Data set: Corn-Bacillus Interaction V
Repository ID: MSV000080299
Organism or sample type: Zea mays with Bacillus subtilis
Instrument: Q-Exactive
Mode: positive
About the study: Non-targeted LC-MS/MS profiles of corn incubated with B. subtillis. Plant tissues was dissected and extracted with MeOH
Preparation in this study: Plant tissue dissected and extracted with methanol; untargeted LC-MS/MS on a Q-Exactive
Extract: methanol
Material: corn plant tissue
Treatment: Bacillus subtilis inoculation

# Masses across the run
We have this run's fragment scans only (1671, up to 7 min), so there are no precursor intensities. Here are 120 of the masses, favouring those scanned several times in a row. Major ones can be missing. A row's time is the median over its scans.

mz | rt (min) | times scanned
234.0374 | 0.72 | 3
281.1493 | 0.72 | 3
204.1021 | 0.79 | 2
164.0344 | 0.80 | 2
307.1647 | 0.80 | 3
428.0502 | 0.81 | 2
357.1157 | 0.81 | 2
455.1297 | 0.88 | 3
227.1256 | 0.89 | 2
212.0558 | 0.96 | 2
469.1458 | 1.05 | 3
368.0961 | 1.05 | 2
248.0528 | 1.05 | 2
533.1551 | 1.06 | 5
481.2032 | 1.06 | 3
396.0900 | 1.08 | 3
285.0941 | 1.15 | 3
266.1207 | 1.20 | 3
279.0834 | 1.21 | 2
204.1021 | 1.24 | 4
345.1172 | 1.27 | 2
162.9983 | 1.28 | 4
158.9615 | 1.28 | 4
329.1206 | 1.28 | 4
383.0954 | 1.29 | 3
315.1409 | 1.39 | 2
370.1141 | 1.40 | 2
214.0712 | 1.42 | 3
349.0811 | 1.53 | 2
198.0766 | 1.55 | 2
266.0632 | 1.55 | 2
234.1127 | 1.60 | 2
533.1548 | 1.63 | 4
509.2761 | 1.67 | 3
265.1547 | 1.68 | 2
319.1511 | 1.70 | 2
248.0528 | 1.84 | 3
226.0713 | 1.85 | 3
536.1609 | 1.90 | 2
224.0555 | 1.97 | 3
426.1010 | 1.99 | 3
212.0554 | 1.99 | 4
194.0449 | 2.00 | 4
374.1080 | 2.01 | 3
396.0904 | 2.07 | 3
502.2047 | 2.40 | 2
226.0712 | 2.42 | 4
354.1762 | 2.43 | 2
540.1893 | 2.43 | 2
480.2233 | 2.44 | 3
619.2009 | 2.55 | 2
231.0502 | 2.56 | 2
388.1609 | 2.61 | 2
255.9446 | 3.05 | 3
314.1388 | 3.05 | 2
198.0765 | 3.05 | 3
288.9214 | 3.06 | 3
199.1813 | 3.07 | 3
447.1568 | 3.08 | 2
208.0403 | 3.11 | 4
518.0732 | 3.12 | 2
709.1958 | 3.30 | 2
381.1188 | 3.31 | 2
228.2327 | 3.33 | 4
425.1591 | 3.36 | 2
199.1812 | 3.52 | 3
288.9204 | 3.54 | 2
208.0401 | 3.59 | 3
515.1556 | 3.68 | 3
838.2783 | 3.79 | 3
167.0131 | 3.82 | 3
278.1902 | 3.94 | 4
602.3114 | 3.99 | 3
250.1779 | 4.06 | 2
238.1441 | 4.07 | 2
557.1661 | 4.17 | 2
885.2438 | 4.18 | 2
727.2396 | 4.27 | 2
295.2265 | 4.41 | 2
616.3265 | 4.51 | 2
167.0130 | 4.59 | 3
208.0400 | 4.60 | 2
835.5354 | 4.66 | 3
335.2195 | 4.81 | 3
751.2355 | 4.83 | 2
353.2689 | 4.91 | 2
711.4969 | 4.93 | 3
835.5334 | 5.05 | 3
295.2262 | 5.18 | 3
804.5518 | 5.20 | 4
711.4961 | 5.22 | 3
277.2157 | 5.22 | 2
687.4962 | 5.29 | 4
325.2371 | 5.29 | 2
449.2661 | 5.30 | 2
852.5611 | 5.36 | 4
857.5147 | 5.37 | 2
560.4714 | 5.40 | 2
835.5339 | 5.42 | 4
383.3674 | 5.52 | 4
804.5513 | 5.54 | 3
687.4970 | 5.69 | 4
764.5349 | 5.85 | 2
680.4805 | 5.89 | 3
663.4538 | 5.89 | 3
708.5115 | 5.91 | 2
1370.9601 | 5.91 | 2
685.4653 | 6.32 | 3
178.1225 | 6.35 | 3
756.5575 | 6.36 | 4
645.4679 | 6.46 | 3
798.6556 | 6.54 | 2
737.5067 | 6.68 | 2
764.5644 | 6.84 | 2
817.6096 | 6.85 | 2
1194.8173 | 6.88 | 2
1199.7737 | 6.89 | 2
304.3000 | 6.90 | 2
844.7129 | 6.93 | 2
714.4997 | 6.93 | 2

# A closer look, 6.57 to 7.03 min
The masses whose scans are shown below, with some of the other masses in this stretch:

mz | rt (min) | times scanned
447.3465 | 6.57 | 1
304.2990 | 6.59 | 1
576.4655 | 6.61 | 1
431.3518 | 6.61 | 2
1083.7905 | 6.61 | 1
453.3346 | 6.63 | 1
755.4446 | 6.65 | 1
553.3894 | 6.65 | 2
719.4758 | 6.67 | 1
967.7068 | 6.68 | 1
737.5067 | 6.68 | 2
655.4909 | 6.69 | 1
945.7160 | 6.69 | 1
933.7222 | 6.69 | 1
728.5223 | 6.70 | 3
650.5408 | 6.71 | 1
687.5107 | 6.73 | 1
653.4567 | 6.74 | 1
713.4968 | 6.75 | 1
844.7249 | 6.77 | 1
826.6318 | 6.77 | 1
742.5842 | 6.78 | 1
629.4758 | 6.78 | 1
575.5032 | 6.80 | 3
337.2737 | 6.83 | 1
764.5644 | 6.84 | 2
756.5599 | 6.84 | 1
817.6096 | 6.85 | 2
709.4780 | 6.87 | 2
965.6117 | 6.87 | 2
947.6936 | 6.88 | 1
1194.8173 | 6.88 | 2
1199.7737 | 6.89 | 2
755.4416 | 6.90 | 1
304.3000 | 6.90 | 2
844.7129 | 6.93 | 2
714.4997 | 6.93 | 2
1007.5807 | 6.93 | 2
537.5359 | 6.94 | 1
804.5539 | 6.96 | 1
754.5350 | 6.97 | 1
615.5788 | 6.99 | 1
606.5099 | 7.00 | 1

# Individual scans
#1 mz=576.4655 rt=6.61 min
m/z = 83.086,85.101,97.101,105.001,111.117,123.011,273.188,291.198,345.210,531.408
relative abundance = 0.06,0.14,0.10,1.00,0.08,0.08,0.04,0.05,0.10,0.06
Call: C32H66NO5S+; most likely C32H62O5S as [M+NH4]+. No structure assigned. Confidence 0.81. Likely class: Carboxylic acids and derivatives.
Peaks: 531.408 C30H59O5S+; 291.198 C15H31O3S+; 273.188 C15H29O2S+; 123.011 C3H7O3S+; 111.117 C8H15+; 105.001 C3H5O2S+; 97.101 C7H13+; 85.101 C6H13+; 83.086 C6H11+
Possible structures for C32H62O5S [M+NH4]+ (probability): CCCCCCCCCCCCCCOC(=O)CCS(=O)CCC(=O)OCCCCCCCCCCCC (in silico) 19%; none of these 81%

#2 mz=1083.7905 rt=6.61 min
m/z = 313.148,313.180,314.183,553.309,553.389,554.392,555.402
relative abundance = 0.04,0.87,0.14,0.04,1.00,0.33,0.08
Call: The ion is C60H116NaO10S2+. This ion alone may not settle the call. Much of the strong signal is not assigned to this ion.

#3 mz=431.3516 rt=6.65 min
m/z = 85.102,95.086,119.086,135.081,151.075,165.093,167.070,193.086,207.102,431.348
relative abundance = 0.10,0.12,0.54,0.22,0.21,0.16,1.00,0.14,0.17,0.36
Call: The ion is C28H47O3+. Confidence 0.93.
Peaks: 431.348 C28H47O3+ precursor; 207.102 C12H15O3+; 193.086 C11H13O3+; 167.070 C9H11O3+; 151.075 C9H11O2+; 135.081 C9H11O+; 119.086 C9H11+; 95.086 C7H11+; 85.102 C6H13+
Possible structures for C28H46O3 [M+H]+ (probability): CC(=CCC1=C(O)C(C)=C(C)C(=O)C1=O)CCCC(C)CCCC(C)CCCC(C)C 12%; CC1=C(C)C2=C(CCC(C)(CCCC(C)CCCC(C)CCCC(C)C)O2)C(=O)C1=O 3%; Cc1c(O)cc2c(c1C)OC(C)(CCCC(C)CCCC(C)CCCC(C)C)CC2=O 3%; none of these 82%

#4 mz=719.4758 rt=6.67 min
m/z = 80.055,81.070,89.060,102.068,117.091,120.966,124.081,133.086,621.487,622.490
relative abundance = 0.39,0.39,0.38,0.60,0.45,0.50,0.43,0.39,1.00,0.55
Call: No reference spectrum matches. No confident formula. By mass alone: 133.086 C6H13O3+, 117.091 C6H13O2+, 89.060 C4H9O2+, 81.070 C6H9+.

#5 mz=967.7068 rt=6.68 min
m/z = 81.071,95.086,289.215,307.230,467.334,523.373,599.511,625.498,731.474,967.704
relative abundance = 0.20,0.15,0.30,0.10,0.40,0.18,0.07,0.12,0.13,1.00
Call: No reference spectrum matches. No confident formula.

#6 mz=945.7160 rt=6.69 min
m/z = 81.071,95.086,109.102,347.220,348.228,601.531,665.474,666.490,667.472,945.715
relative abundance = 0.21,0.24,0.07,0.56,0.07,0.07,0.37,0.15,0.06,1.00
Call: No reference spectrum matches. No confident formula. By mass alone: 95.086 C7H11+.

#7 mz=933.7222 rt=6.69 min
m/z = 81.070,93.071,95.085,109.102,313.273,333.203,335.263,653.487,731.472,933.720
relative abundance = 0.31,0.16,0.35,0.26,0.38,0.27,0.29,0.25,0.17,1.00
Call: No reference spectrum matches. No confident formula. By mass alone: 95.085 C7H11+, 81.070 C6H9+.

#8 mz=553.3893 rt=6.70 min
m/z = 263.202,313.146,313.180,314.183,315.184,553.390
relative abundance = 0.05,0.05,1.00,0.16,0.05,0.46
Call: C30H58NaO5S+; most likely C30H58O5S as [M+Na]+. No structure assigned. Confidence 0.71.
Peaks: 553.390 C30H58NaO5S+ precursor; 313.180 C15H30NaO3S+; 313.146 C14H26NaO4S+; 263.202 C17H27O2+
Possible structures for C30H58O5S [M+Na]+ (probability): Didodecyl 3,3'-sulphinylbispropionate, CCCCCCCCCCCCOC(=O)CC[S+]([O-])CCC(=O)OCCCCCCCCCCCC 37%; none of these 63%

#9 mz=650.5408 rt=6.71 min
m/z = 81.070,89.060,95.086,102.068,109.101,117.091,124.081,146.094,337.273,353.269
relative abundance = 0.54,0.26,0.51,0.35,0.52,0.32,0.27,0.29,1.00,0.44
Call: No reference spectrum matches. No confident formula. By mass alone: 117.091 C6H13O2+, 109.101 C8H13+, 95.086 C7H11+, 89.060 C4H9O2+, 81.070 C6H9+.

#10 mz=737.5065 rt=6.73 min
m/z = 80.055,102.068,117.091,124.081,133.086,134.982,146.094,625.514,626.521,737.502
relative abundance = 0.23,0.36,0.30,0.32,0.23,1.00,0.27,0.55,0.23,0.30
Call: Tentative composition C40H75NaO8P+. This ion alone may not settle the call. Confidence 0.60.
Peaks: 737.502 C40H75NaO8P+ precursor; 134.982 CH5NaO4P+; 117.091 C6H13O2+

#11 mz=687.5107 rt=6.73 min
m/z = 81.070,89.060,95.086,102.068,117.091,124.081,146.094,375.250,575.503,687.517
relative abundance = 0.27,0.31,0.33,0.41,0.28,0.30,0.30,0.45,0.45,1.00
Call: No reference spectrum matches. No confident formula. By mass alone: 117.091 C6H13O2+, 95.086 C7H11+, 89.060 C4H9O2+, 81.070 C6H9+.

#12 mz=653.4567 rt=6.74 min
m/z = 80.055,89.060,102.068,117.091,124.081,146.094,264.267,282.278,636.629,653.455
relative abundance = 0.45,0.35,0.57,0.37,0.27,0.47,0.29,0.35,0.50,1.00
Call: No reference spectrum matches. No confident formula. By mass alone: 117.091 C6H13O2+, 89.060 C4H9O2+.

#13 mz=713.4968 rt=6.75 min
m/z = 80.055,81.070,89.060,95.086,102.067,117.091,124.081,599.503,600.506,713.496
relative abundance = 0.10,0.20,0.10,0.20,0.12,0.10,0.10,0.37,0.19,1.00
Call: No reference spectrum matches. No confident formula. By mass alone: 117.091 C6H13O2+, 95.086 C7H11+, 89.060 C4H9O2+, 81.070 C6H9+.

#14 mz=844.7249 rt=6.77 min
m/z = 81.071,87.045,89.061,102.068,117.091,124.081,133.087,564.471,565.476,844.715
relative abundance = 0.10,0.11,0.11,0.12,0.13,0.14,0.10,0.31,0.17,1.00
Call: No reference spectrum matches. No confident formula. By mass alone: 117.091 C6H13O2+.

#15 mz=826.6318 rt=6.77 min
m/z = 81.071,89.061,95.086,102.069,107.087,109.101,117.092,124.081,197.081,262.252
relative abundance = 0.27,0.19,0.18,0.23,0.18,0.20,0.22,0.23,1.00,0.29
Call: Tentative composition C47H89NO8P+. Confidence 0.78.
Peaks: 262.252 C18H32N+; 197.081 C10H13O4+; 109.101 C8H13+; 95.086 C7H11+; 81.071 C6H9+

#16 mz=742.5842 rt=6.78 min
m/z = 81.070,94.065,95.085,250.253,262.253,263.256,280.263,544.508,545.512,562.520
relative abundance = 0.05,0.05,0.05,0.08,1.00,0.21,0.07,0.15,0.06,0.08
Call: [M+H]+ of HexCer 36:2;O3, C42H79NO9. Confidence 0.97.
Peaks: 562.520 C36H68NO3+; 544.508 C36H66NO2+; 280.263 C18H34NO+; 262.253 C18H32N+; 250.253 C17H32N+; 95.085 C7H11+; 94.065 C6H8N+; 81.070 C6H9+

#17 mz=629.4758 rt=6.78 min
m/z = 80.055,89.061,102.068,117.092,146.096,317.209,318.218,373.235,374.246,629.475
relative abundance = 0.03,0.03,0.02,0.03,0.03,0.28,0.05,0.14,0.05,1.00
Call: Tentative composition C37H66NaO6+.
Peaks: 629.475 C37H66NaO6+ precursor; 373.235 C21H34NaO4+; 318.218 C20H30O3+•; 317.209 C18H30NaO3+; 117.092 C6H13O2+

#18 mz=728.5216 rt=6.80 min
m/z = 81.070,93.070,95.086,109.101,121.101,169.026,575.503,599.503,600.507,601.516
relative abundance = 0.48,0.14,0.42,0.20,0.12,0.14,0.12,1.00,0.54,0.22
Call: Tentative composition C40H75NO8P+. Confidence 0.79.
Peaks: 601.516 C39H69O4+; 599.503 C39H67O4+; 575.503 C37H67O4+; 169.026 C4H10O5P+; 121.101 C9H13+; 109.101 C8H13+; 95.086 C7H11+; 93.070 C7H9+; 81.070 C6H9+

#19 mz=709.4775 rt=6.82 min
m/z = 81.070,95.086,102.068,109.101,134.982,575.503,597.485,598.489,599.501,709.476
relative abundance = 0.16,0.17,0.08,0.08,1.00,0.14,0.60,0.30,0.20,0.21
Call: C38H71NaO8P+; most likely C38H71O8P as [M+Na]+. No structure assigned. Confidence 0.99.
Peaks: 709.476 C38H71NaO8P+ precursor; 599.501 C37H68NaO4+; 134.982 CH5NaO4P+; 109.101 C8H13+; 95.086 C7H11+; 81.070 C6H9+
Possible structures for C38H71O8P [M+Na]+ (probability): CCCCCC=CCC=CCCCCCCCC(=O)OC(COC(=O)CCCCCCCCCCCCCCC)COP(=O)(O)OC 21%; CCCC=CCC=CCCCCCCCC(=O)OC(COC(=O)CCCCCCCCCCCCCCCCC)COP(=O)(O)OC 4%; CCCCCC=CCC=CCCCCCCCCCC(=O)OC(COC(=O)CCCCCCCCCCCCC)COP(=O)(O)OC 3%; CCCCCCC=CCC=CCCCCCCCC(=O)OC(COC(=O)CCCCCCCCCCCCCC)COP(=O)(O)OC 3%; none of these 69%

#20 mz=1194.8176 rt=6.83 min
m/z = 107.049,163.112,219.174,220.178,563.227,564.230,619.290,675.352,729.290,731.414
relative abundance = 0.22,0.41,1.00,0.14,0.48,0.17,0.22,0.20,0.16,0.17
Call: [M+NH4]+ of C73H108O12, probably Antioxidant 1010, CC(C)(C)c1cc(CCC(=O)OCC(COC(=O)CCc2cc(C(C)(C)C)c(O)c(C(C)(C)C)c2)(COC(=O)CCc2cc(C(C)(C)C)c(O)c(C(C)(C)C)c2)COC(=O)CCc2cc(C(C)(C)C)c(O)c(C(C)(C)C)c2)cc(C(C)(C)C)c1O. Confidence 0.84.
Peaks: 731.414 C44H59O9+; 729.290 C41H45O12+; 675.352 C40H51O9+; 219.174 C15H23O+ (piece *Cc1cc(C(C)(C)C)c(O)c(C(C)(C)C)c1); 163.112 C11H15O+; 107.049 C7H7O+ hydroxybenzyl
Possible structures for C73H108O12 [M+NH4]+ (probability): Antioxidant 1010, CC(C)(C)c1cc(CCC(=O)OCC(COC(=O)CCc2cc(C(C)(C)C)c(O)c(C(C)(C)C)c2)(COC(=O)CCc2cc(C(C)(C)C)c(O)c(C(C)(C)C)c2)COC(=O)CCc2cc(C(C)(C)C)c(O)c(C(C)(C)C)c2)cc(C(C)(C)C)c1O 84%; none of these 16%

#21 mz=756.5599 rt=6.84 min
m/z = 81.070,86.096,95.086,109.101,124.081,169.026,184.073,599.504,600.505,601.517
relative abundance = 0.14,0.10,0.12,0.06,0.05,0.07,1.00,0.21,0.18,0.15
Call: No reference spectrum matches. No confident formula. By mass alone: 109.101 C8H13+, 95.086 C7H11+, 86.096 C5H12N+, 81.070 C6H9+.

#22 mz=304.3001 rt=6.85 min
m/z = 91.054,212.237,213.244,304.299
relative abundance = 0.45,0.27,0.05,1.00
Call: [M]+ of C21H38N: Benzododecinium, CCCCCCCCCCCC[N+](C)(C)Cc1ccccc1, or an isomer much like it. Confidence 0.96.
Peaks: 304.299 C21H38N+ precursor; 212.237 C14H30N+; 91.054 C7H7+

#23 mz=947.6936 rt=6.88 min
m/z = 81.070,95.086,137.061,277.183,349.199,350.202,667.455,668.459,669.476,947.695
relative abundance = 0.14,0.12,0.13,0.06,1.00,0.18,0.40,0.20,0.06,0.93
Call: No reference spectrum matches. No confident formula. By mass alone: 95.086 C7H11+, 81.070 C6H9+.

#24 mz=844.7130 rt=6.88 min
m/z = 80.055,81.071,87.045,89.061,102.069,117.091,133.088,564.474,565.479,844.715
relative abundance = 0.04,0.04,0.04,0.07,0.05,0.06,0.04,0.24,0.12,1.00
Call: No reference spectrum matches. No confident formula. By mass alone: 117.091 C6H13O2+, 81.071 C6H9+.

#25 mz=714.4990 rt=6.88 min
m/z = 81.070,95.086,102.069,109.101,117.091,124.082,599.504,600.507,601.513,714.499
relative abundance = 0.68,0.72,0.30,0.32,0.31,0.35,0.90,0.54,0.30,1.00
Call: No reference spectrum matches. No confident formula. By mass alone: 117.091 C6H13O2+, 109.101 C8H13+, 95.086 C7H11+, 81.070 C6H9+.

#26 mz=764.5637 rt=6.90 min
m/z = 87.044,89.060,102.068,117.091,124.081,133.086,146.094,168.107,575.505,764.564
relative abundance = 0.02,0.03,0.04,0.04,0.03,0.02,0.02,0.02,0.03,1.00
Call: Elutes with scan 16, and the two masses fit one molecule, C42H79NO9, as [M+H]+ there and [M+Na]+ here. Probably HexCer 36:2;O3, C42H79NO9, as [M+Na]+. This scan alone may not settle the call. Confidence 0.73.
Peaks: 764.564 C42H79NNaO9+ precursor; 575.505 C37H67O4+; 146.094 C8H13NNa+; 117.091 C6H13O2+; 87.044 C4H7O2+

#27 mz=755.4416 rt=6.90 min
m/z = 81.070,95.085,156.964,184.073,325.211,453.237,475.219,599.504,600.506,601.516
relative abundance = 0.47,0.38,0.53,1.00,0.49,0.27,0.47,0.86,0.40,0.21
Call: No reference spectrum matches. No confident formula. By mass alone: 95.085 C7H11+, 81.070 C6H9+.

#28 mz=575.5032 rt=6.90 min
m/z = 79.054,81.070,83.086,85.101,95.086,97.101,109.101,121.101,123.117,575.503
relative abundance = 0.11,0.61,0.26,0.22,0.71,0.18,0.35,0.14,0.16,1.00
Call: Tentative composition C37H67O4+.
Peaks: 575.503 C37H67O4+ precursor; 123.117 C9H15+; 121.101 C9H13+; 109.101 C8H13+; 97.101 C7H13+; 95.086 C7H11+; 85.101 C6H13+; 83.086 C6H11+; 81.070 C6H9+; 79.054 C6H7+

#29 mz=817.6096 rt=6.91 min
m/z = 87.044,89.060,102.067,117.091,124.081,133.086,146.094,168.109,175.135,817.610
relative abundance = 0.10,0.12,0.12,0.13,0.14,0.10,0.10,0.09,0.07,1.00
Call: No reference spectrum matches. No confident formula. By mass alone: 133.086 C6H13O3+, 117.091 C6H13O2+, 89.060 C4H9O2+, 87.044 C4H7O2+.

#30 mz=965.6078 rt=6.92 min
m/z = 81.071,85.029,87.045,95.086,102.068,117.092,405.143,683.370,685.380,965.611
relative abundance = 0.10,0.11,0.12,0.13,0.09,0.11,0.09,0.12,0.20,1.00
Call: Tentative composition C51H91NaO13P+. This scan alone may not settle the call. Confidence 0.73.
Peaks: 965.611 C51H91NaO13P+ precursor; 405.143 C19H27NaO6P+; 95.086 C7H11+; 87.045 C4H7O2+; 85.029 C4H5O2+; 81.071 C6H9+

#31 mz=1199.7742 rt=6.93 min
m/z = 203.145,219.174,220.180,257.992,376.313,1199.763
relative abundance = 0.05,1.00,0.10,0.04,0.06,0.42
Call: Appears at about the same time as scan 20, and the two masses fit one molecule, C73H108O12, as [M+NH4]+ there and [M+Na]+ here. Best structure, with high confidence: Antioxidant 1010, CC(C)(C)c1cc(CCC(=O)OCC(COC(=O)CCc2cc(C(C)(C)C)c(O)c(C(C)(C)C)c2)(COC(=O)CCc2cc(C(C)(C)C)c(O)c(C(C)(C)C)c2)COC(=O)CCc2cc(C(C)(C)C)c(O)c(C(C)(C)C)c2)cc(C(C)(C)C)c1O (C73H108O12, [M+Na]+). Confidence 0.95.
Peaks: 1199.763 C73H108NaO12+ precursor; 219.174 C15H23O+ (piece *Cc1cc(C(C)(C)C)c(O)c(C(C)(C)C)c1)
Possible structures for C73H108O12 [M+Na]+ (probability): Antioxidant 1010, CC(C)(C)c1cc(CCC(=O)OCC(COC(=O)CCc2cc(C(C)(C)C)c(O)c(C(C)(C)C)c2)(COC(=O)CCc2cc(C(C)(C)C)c(O)c(C(C)(C)C)c2)COC(=O)CCc2cc(C(C)(C)C)c(O)c(C(C)(C)C)c2)cc(C(C)(C)C)c1O 95%; none of these 5%

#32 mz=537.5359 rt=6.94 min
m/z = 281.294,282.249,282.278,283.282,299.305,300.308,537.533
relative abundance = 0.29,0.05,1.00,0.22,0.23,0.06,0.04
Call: [M+H]+ of C34H68N2O2; a weak lead is N-[2-(hexadecanoylamino)ethyl]hexadecanamide, CCCCCCCCCCCCCCCC(=O)NCCNC(=O)CCCCCCCCCCCCCCC or something close to it. Confidence 0.68.
Peaks: 537.533 C34H69N2O2+ precursor; 299.305 C18H39N2O+; 282.278 C18H36NO+; 281.294 C18H37N2+

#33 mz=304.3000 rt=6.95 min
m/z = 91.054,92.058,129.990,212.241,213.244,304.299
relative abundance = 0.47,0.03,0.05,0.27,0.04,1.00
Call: Likely Benzododecinium, CCCCCCCCCCCC[N+](C)(C)Cc1ccccc1 or a close isomer (C21H38N, [M]+). Confidence 0.90. Likely class: Benzene and substituted derivatives. This scan alone may not settle the call.
Peaks: 304.299 C21H38N+ precursor; 91.054 C7H7+

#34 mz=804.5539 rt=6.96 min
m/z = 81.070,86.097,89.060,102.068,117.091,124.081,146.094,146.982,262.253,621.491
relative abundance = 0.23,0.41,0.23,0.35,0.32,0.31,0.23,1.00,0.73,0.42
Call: A weak lead: PC 36:4, C44H80NO8P, [M+Na]+. This scan alone may not settle the call. Confidence 0.55.
Peaks: 262.253 C18H32N+; 146.982 C2H5NaO4P+; 146.094 C8H13NNa+; 117.091 C6H13O2+; 86.097 C5H12N+; 81.070 C6H9+

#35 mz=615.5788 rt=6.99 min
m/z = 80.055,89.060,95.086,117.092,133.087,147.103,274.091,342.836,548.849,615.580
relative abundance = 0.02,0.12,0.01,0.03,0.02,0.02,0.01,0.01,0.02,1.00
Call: Likely CCCCCCCCCCCCCCCCCC(=O)NCCNC(=O)CCCCCCCCCCCCCCCCC or a close isomer (C38H76N2O2, [M+Na]+). Confidence 0.71. Likely class: Fatty Acyls. This ion alone may not settle the call.
Peaks: 615.580 C38H76N2NaO2+ precursor; 117.092 C6H13O2+; 95.086 C7H11+

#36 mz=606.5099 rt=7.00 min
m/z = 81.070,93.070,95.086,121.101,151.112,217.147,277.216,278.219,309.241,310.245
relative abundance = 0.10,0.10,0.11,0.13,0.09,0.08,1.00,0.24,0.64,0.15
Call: C37H68NO5+; most likely C37H64O5 as [M+NH4]+. No structure assigned. Confidence 0.81. Likely class: Glycerolipids.
Peaks: 309.241 C19H33O3+; 277.216 C18H29O2+; 151.112 C10H15O+; 121.101 C9H13+; 95.086 C7H11+; 93.070 C7H9+; 81.070 C6H9+

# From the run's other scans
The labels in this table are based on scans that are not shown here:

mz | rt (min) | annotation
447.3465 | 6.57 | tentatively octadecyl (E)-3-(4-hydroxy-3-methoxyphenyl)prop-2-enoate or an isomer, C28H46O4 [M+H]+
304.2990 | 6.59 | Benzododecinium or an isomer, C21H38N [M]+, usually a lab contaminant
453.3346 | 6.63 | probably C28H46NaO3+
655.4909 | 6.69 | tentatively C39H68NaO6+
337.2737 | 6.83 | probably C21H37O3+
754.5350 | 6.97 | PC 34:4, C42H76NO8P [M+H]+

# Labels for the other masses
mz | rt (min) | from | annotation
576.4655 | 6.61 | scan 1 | probably C32H62O5S [M+NH4]+
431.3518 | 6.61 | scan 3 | C28H47O3+
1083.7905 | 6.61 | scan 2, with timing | probably [2M+Na]+ of the molecule that gives 553.3894 (C30H58O5S)
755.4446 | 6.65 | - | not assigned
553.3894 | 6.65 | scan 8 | probably C30H58O5S [M+Na]+
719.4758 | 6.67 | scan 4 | not assigned
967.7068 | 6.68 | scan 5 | not assigned
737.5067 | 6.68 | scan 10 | tentatively C40H75NaO8P+
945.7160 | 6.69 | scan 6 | not assigned
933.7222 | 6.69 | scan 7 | not assigned
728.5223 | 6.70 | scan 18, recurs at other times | tentatively C40H75NO8P+ (perhaps background, or a peak's tail)
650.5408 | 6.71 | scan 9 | not assigned
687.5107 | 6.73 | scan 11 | not assigned
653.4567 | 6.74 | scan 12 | not assigned
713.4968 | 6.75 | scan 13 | not assigned
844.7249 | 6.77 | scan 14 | not assigned
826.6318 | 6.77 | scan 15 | tentatively C47H89NO8P+
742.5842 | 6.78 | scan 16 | HexCer 36:2;O3, C42H79NO9 [M+H]+
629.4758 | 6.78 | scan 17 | tentatively C37H66NaO6+
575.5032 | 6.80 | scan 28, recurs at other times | tentatively C37H67O4+ (perhaps background, or a peak's tail)
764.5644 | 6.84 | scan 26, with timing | probably [M+Na]+ of the molecule that gives 742.5842 (HexCer 36:2;O3)
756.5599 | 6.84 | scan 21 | not assigned
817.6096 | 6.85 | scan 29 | not assigned
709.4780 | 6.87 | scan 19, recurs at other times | probably C38H71O8P [M+Na]+ (perhaps background, or a peak's tail)
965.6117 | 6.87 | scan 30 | tentatively C51H91NaO13P+
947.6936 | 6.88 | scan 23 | not assigned
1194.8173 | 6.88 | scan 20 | likely Antioxidant 1010, C73H108O12 [M+NH4]+, usually a lab contaminant
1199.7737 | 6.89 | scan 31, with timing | probably [M+Na]+ of the molecule that gives 1194.8173 (likely Antioxidant 1010), usually a lab contaminant
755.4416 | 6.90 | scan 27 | not assigned
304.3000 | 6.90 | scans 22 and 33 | Benzododecinium or an isomer, C21H38N [M]+, usually a lab contaminant
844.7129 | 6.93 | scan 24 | not assigned
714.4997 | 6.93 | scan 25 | not assigned
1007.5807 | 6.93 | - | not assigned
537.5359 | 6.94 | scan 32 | tentatively N-[2-(hexadecanoylamino)ethyl]hexadecanamide or an isomer, C34H68N2O2 [M+H]+, usually a lab contaminant
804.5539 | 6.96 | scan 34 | tentatively PC 36:4, C44H80NO8P [M+Na]+
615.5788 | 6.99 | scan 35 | likely CCCCCCCCCCCCCCCCCC(=O)NCCNC(=O)CCCCCCCCCCCCCCCCC or an isomer, C38H76N2O2 [M+Na]+, usually a lab contaminant
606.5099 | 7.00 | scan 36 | probably C37H64O5 [M+NH4]+

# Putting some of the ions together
- At 6.65 min, 2 masses probably come from one molecule, C30H58O5S: 553.3894 [M+Na]+ and 1083.7905 [2M+Na]+.
- At 6.78 min, 2 masses probably come from one molecule, HexCer 36:2;O3 (C42H79NO9): 742.5842 [M+H]+ and 764.5644 [M+Na]+.
- At 6.88 min, 2 masses probably come from one molecule, likely Antioxidant 1010 (C73H108O12), usually a lab contaminant: 1194.8173 [M+NH4]+ and 1199.7737 [M+Na]+.